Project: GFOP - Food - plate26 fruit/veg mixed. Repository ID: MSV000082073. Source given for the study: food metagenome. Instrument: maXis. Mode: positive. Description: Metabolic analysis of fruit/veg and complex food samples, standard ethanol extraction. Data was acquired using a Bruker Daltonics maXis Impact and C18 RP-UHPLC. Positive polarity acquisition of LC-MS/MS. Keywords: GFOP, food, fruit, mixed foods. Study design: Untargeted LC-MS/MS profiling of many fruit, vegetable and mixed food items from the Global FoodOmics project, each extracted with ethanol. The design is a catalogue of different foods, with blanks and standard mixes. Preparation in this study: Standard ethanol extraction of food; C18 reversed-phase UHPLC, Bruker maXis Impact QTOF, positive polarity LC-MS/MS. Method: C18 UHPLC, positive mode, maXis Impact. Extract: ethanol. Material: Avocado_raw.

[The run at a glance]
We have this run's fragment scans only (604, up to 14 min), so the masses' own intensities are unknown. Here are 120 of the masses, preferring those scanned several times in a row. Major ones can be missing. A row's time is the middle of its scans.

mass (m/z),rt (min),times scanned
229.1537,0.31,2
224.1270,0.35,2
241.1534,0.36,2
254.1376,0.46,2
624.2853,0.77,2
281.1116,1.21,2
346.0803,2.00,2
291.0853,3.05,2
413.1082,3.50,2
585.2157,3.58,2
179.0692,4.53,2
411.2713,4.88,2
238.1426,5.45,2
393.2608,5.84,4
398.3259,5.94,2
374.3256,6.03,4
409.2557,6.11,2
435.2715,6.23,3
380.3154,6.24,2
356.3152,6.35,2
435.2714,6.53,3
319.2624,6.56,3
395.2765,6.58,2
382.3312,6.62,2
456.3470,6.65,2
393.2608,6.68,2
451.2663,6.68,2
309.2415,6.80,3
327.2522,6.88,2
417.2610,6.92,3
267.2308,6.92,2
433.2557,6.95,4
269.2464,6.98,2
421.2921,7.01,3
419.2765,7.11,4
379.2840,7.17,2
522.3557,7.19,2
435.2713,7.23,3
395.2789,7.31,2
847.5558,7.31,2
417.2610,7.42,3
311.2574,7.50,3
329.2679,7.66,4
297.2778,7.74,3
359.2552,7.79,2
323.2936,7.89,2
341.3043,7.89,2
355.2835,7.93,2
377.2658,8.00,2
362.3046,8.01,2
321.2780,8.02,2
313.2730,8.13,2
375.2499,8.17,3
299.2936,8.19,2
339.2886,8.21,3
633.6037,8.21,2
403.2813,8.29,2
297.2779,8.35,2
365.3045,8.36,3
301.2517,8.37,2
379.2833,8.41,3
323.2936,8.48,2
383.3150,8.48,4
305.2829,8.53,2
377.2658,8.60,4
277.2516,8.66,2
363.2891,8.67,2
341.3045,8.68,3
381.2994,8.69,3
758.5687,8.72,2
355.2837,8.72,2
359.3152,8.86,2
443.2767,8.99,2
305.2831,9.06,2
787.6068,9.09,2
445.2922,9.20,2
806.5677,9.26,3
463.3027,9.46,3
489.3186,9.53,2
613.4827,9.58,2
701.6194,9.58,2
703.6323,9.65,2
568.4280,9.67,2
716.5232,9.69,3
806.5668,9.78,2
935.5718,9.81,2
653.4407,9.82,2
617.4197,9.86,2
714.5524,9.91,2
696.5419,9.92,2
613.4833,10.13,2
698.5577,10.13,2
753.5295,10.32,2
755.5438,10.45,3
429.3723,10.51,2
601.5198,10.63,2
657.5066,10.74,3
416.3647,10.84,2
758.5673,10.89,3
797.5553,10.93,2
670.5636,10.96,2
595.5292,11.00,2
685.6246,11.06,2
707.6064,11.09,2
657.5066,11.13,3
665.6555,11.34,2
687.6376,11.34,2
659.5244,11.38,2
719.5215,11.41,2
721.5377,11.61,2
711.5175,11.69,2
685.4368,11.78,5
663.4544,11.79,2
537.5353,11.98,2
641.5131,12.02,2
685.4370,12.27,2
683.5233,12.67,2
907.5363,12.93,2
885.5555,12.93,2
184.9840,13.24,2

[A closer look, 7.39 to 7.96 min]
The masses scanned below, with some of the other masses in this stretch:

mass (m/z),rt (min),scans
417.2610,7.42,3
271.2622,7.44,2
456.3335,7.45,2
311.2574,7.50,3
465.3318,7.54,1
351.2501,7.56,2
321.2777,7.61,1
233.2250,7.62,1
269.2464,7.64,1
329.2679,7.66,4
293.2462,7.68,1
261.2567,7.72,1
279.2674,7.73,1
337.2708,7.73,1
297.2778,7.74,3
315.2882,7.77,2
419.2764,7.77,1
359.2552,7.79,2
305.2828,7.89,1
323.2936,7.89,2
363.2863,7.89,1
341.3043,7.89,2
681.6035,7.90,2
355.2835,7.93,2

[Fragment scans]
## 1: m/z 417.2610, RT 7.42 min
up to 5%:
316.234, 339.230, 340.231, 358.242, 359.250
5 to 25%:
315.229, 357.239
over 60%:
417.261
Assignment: Likely formula C23H38O5 ([M+Na]+, ion C23H38NaO5+).
Fragment ions:
339.230 C23H31O2+
417.261 C23H38NaO5+ precursor

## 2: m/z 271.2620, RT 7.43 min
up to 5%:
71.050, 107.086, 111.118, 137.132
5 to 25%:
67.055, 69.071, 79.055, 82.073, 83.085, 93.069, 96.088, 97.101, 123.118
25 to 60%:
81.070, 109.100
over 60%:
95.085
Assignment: The ion is C17H35O2+.
Fragment ions:
67.055 C5H7+
69.071 C5H9+
71.050 C4H7O+
79.055 C6H7+
81.070 C6H9+
83.085 C6H11+
93.069 C7H9+
95.085 C7H11+
97.101 C7H13+
109.100 C8H13+

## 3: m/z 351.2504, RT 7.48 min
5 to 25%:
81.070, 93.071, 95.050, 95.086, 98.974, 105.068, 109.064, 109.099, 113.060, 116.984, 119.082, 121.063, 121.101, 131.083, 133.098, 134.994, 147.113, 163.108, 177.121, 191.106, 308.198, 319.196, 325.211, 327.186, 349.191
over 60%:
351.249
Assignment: The ion is C19H36NaO4+. Another ion of the same compound would help confirm this.
Fragment ions:
81.070 C6H9+
95.050 C6H7O+
95.086 C7H11+
105.068 C8H9+
109.064 C7H9O+
113.060 C6H9O2+
121.063 C8H9O+
121.101 C9H13+
163.108 C9H16NaO+
351.249 C19H36NaO4+ precursor

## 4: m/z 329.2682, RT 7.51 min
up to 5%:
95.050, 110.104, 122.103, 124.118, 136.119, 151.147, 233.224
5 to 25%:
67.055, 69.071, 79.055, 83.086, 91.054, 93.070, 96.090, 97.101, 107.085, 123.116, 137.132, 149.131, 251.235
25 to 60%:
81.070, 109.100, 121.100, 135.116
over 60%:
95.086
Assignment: Tentatively 1,2-dihydroxyheptadec-16-en-4-yl acetate, C=CCCCCCCCCCCCC(CC(O)CO)OC(C)=O or a related isomer (C19H36O4, [M+H]+).
Fragment ions:
81.070 C6H9+
83.086 C6H11+
91.054 C7H7+
93.070 C7H9+
95.086 C7H11+
97.101 C7H13+
107.085 C8H11+
109.100 C8H13+
121.100 C9H13+
123.116 C9H15+
135.116 C10H15+
137.132 C10H17+
149.131 C11H17+
233.224 C17H29+
251.235 C17H31O+ (C2H6O3 lost)

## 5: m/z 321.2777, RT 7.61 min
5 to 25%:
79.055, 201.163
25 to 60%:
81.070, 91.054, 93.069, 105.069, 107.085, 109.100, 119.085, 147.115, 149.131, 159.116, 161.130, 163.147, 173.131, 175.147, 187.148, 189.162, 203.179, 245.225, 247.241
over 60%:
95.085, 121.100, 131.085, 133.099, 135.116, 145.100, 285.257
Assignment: Likely formula C21H36O2 ([M+H]+, ion C21H37O2+).
Candidates for C21H36O2 [M+H]+, with the chance of each:
pregnanediol, CC(O)C1CCC2C3CCC4CC(O)CCC4(C)C3CCC12C (0.28)
bolasterone m, CC1CC2CC(O)CCC2(C)C2CCC3(C)C(CCC3(C)O)C12 (0.05)
none of these (0.67)
Fragment ions:
81.070 C6H9+
91.054 C7H7+
93.069 C7H9+
95.085 C7H11+
105.069 C8H9+
107.085 C8H11+
109.100 C8H13+
119.085 C9H11+
121.100 C9H13+
131.085 C10H11+
133.099 C10H13+
135.116 C10H15+
145.100 C11H13+
149.131 C11H17+
159.116 C12H15+
163.147 C12H19+
173.131 C13H17+
175.147 C13H19+
189.162 C14H21+
203.179 C15H23+
245.225 C18H29+ (C3H8O2 lost)
247.241 C18H31+ (C3H6O2 lost)
285.257 C21H33+ (2 H2O lost)

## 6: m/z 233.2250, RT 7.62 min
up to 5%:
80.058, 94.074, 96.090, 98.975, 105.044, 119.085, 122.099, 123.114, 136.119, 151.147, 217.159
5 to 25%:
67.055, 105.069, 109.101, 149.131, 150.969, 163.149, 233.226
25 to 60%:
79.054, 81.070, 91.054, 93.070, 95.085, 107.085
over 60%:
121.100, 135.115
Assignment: The ion is C17H29+.
Candidates for C17H30O [M+H-H2O]+, with the chance of each:
heptadeca-7,9,12-trien-6-ol, CCCCC=CCC=CC=CC(O)CCCCC (0.11)
C=CCCCCCC(O)C=CC=CCCCCC (in silico) (0.04)
none of these (0.85)
Fragment ions:
79.054 C6H7+
81.070 C6H9+
91.054 C7H7+
93.070 C7H9+
95.085 C7H11+
105.069 C8H9+
107.085 C8H11+
109.101 C8H13+
119.085 C9H11+
121.100 C9H13+
135.115 C10H15+ (C7H14 lost)
149.131 C11H17+ (C6H12 lost)
233.226 C17H29+ precursor

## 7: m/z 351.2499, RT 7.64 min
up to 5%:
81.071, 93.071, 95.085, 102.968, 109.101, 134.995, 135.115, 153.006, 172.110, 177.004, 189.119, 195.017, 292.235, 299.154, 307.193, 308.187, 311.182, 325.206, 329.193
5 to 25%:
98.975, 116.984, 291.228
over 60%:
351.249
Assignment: The ion is C19H36NaO4+. Another ion of the same compound would help confirm this.

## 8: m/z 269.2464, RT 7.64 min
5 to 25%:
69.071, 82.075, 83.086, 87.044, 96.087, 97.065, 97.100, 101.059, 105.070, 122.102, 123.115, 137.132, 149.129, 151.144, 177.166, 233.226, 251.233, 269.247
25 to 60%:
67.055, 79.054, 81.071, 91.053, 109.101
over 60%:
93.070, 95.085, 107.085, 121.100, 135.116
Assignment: The ion is C17H33O2+.
Fragment ions:
79.054 C6H7+
81.071 C6H9+
83.086 C6H11+
87.044 C4H7O2+
91.053 C7H7+
93.070 C7H9+
95.085 C7H11+
97.065 C6H9O+
97.100 C7H13+
101.059 C5H9O2+
105.070 C8H9+
107.085 C8H11+
109.101 C8H13+
121.100 C9H13+
123.115 C9H15+
135.116 C10H15+
137.132 C10H17+
233.226 C17H29+ (2 H2O lost)
269.247 C17H33O2+ precursor

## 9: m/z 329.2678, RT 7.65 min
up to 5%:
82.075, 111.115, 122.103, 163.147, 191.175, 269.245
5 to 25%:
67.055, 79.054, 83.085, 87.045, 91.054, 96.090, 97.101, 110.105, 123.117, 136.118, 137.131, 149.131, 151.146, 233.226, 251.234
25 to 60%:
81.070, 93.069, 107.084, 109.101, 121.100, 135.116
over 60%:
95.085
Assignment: Tentatively 1,2-dihydroxyheptadec-16-en-4-yl acetate, C=CCCCCCCCCCCCC(CC(O)CO)OC(C)=O or a related isomer (C19H36O4, [M+H]+).
Fragment ions:
79.054 C6H7+
81.070 C6H9+
83.085 C6H11+
91.054 C7H7+
93.069 C7H9+
95.085 C7H11+
97.101 C7H13+
107.084 C8H11+
109.101 C8H13+
121.100 C9H13+
123.117 C9H15+
135.116 C10H15+
137.131 C10H17+
149.131 C11H17+
151.146 C11H19+
163.147 C12H19+
233.226 C17H29+
251.234 C17H31O+ (C2H6O3 lost)

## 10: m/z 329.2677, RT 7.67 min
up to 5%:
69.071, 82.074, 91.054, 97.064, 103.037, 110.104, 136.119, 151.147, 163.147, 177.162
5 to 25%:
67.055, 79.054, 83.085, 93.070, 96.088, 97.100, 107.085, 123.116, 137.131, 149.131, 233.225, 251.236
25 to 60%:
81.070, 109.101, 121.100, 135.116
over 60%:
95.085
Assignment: Tentatively Avocadene 1-acetate, C=CCCCCCCCCCCCC(O)CC(O)COC(C)=O or a related isomer (C19H36O4, [M+H]+).
Fragment ions:
79.054 C6H7+
81.070 C6H9+
83.085 C6H11+
93.070 C7H9+
95.085 C7H11+
97.100 C7H13+
107.085 C8H11+
109.101 C8H13+
121.100 C9H13+
123.116 C9H15+
135.116 C10H15+
137.131 C10H17+
149.131 C11H17+
233.225 C17H29+
251.236 C17H31O+ (C2H6O3 lost)

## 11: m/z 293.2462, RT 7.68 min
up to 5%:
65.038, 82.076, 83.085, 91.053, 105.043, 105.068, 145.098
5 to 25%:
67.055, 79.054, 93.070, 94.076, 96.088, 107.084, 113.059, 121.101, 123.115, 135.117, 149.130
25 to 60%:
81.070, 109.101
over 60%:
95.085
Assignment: Appears at about the same time as scan 4, and the two masses fit one molecule, C19H36O4, as [M+H]+ there and [M+H-2H2O]+ here. Without that clue: Tentatively the lipid FA 18:3 methyl ester (C19H32O2, [M+H]+).
Fragment ions:
65.038 C5H5+
79.054 C6H7+
81.070 C6H9+
83.085 C6H11+
91.053 C7H7+
93.070 C7H9+
95.085 C7H11+
107.084 C8H11+
109.101 C8H13+
113.059 C6H9O2+
121.101 C9H13+
123.115 C9H15+
135.117 C10H15+

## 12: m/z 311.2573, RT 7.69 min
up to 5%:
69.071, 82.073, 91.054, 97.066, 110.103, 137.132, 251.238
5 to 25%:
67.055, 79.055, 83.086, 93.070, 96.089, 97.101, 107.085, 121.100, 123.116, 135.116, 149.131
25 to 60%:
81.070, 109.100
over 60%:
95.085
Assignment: The ion is C19H35O3+. Class: Fatty Acyls.
Fragment ions:
79.055 C6H7+
81.070 C6H9+
83.086 C6H11+
91.054 C7H7+
93.070 C7H9+
95.085 C7H11+
97.101 C7H13+
107.085 C8H11+
109.100 C8H13+
121.100 C9H13+
123.116 C9H15+
135.116 C10H15+
137.132 C10H17+
149.131 C11H17+

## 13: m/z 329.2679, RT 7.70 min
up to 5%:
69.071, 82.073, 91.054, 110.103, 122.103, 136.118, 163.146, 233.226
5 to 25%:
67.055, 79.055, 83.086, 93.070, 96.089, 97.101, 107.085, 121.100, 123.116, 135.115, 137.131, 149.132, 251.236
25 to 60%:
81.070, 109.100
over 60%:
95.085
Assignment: Tentatively Avocadene 1-acetate, C=CCCCCCCCCCCCC(O)CC(O)COC(C)=O or a related isomer (C19H36O4, [M+H]+).
Fragment ions:
79.055 C6H7+
81.070 C6H9+
83.086 C6H11+
93.070 C7H9+
95.085 C7H11+
97.101 C7H13+
107.085 C8H11+
109.100 C8H13+
121.100 C9H13+
123.116 C9H15+
135.115 C10H15+
137.131 C10H17+
149.132 C11H17+
233.226 C17H29+
251.236 C17H31O+ (C2H6O3 lost)

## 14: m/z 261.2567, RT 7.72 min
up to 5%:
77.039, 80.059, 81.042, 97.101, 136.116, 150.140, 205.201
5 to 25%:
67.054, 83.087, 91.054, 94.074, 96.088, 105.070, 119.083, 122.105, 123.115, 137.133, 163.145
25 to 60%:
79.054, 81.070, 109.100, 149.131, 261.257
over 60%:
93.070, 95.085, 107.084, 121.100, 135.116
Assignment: The ion is C19H33+.
Fragment ions:
67.054 C5H7+
79.054 C6H7+
81.070 C6H9+
91.054 C7H7+
93.070 C7H9+
95.085 C7H11+
105.070 C8H9+
107.084 C8H11+
109.100 C8H13+
121.100 C9H13+
135.116 C10H15+
137.133 C10H17+
149.131 C11H17+
261.257 C19H33+ precursor

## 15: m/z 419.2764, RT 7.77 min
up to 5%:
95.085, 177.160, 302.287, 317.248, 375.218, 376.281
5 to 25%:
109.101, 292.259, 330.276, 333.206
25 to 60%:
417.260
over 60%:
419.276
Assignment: Fragments with one fitting formula: 109.101 C8H13+, 95.085 C7H11+.

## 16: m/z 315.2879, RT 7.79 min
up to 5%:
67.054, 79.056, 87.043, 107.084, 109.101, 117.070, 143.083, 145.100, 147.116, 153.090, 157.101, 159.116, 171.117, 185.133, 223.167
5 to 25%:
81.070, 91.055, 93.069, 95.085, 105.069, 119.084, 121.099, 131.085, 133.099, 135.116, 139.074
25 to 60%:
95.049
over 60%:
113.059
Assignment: Likely formula C19H38O3 ([M+H]+, ion C19H39O3+). This scan alone may not settle the call.
Fragment ions:
81.070 C6H9+
87.043 C4H7O2+
91.055 C7H7+
93.069 C7H9+
95.049 C6H7O+
95.085 C7H11+
105.069 C8H9+
107.084 C8H11+
113.059 C6H9O2+
119.084 C9H11+
135.116 C10H15+
147.116 C11H15+

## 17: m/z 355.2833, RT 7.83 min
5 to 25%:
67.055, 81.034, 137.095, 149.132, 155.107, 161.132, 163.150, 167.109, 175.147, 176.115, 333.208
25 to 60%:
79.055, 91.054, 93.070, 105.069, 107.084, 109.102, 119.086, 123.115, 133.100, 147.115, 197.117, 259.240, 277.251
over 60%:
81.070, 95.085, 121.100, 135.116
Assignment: Likely formula C21H38O4 ([M+H]+, ion C21H39O4+).
Fragment ions:
67.055 C5H7+
81.034 C5H5O+
81.070 C6H9+
91.054 C7H7+
93.070 C7H9+
95.085 C7H11+
105.069 C8H9+
107.084 C8H11+
109.102 C8H13+
119.086 C9H11+
121.100 C9H13+
123.115 C9H15+
133.100 C10H13+
135.116 C10H15+
137.095 C9H13O+
147.115 C11H15+
149.132 C11H17+
161.132 C12H17+
175.147 C13H19+
197.117 C11H17O3+
259.240 C19H31+
277.251 C19H33O+ (C2H6O3 lost)

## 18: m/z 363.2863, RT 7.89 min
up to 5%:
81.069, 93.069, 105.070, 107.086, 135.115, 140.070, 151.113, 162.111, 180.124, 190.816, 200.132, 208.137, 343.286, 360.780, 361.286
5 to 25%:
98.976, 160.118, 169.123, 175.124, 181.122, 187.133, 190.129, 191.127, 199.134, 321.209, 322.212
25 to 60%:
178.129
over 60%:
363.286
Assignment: The ion is C21H40NaO3+. Another ion of the same compound would help confirm this.

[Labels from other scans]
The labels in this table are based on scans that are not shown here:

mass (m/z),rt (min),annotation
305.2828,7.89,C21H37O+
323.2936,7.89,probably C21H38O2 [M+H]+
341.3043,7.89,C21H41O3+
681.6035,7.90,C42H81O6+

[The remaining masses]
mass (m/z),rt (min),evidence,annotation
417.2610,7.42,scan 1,probably C23H38O5 [M+Na]+
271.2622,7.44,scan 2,C17H35O2+
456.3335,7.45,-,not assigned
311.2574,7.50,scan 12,C19H35O3+
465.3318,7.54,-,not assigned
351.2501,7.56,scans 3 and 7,probably C19H36NaO4+
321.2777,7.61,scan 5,probably C21H36O2 [M+H]+
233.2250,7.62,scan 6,C17H29+
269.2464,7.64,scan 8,C17H33O2+
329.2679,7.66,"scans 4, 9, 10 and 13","tentatively 1,2-dihydroxyheptadec-16-en-4-yl acetate or an isomer, C19H36O4 [M+H]+"
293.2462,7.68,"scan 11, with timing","tentatively FA 18:3 methyl ester, C19H32O2 [M+H]+, though it may just be [M+H-2H2O]+ of the molecule that gives 329.2679 (tentatively 1,2-dihydroxyheptadec-16-en-4-yl acetate or an isomer)"
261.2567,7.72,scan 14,C19H33+
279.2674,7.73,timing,probably [M+H-2H2O]+ of the molecule that gives 315.2882 (C19H38O3)
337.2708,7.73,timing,probably [M+Na]+ of the molecule that gives 315.2882 (C19H38O3)
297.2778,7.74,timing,probably [M+H-H2O]+ of the molecule that gives 315.2882 (C19H38O3)
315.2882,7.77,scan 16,probably C19H38O3 [M+H]+
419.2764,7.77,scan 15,not assigned
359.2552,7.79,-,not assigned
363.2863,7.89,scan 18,probably C21H40NaO3+
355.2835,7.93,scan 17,probably C21H38O4 [M+H]+

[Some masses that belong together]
- At 7.77 min, 4 masses probably come from one molecule, C19H38O3: 315.2882 [M+H]+, 337.2708 [M+Na]+, 297.2778 [M+H-H2O]+ and 279.2674 [M+H-2H2O]+.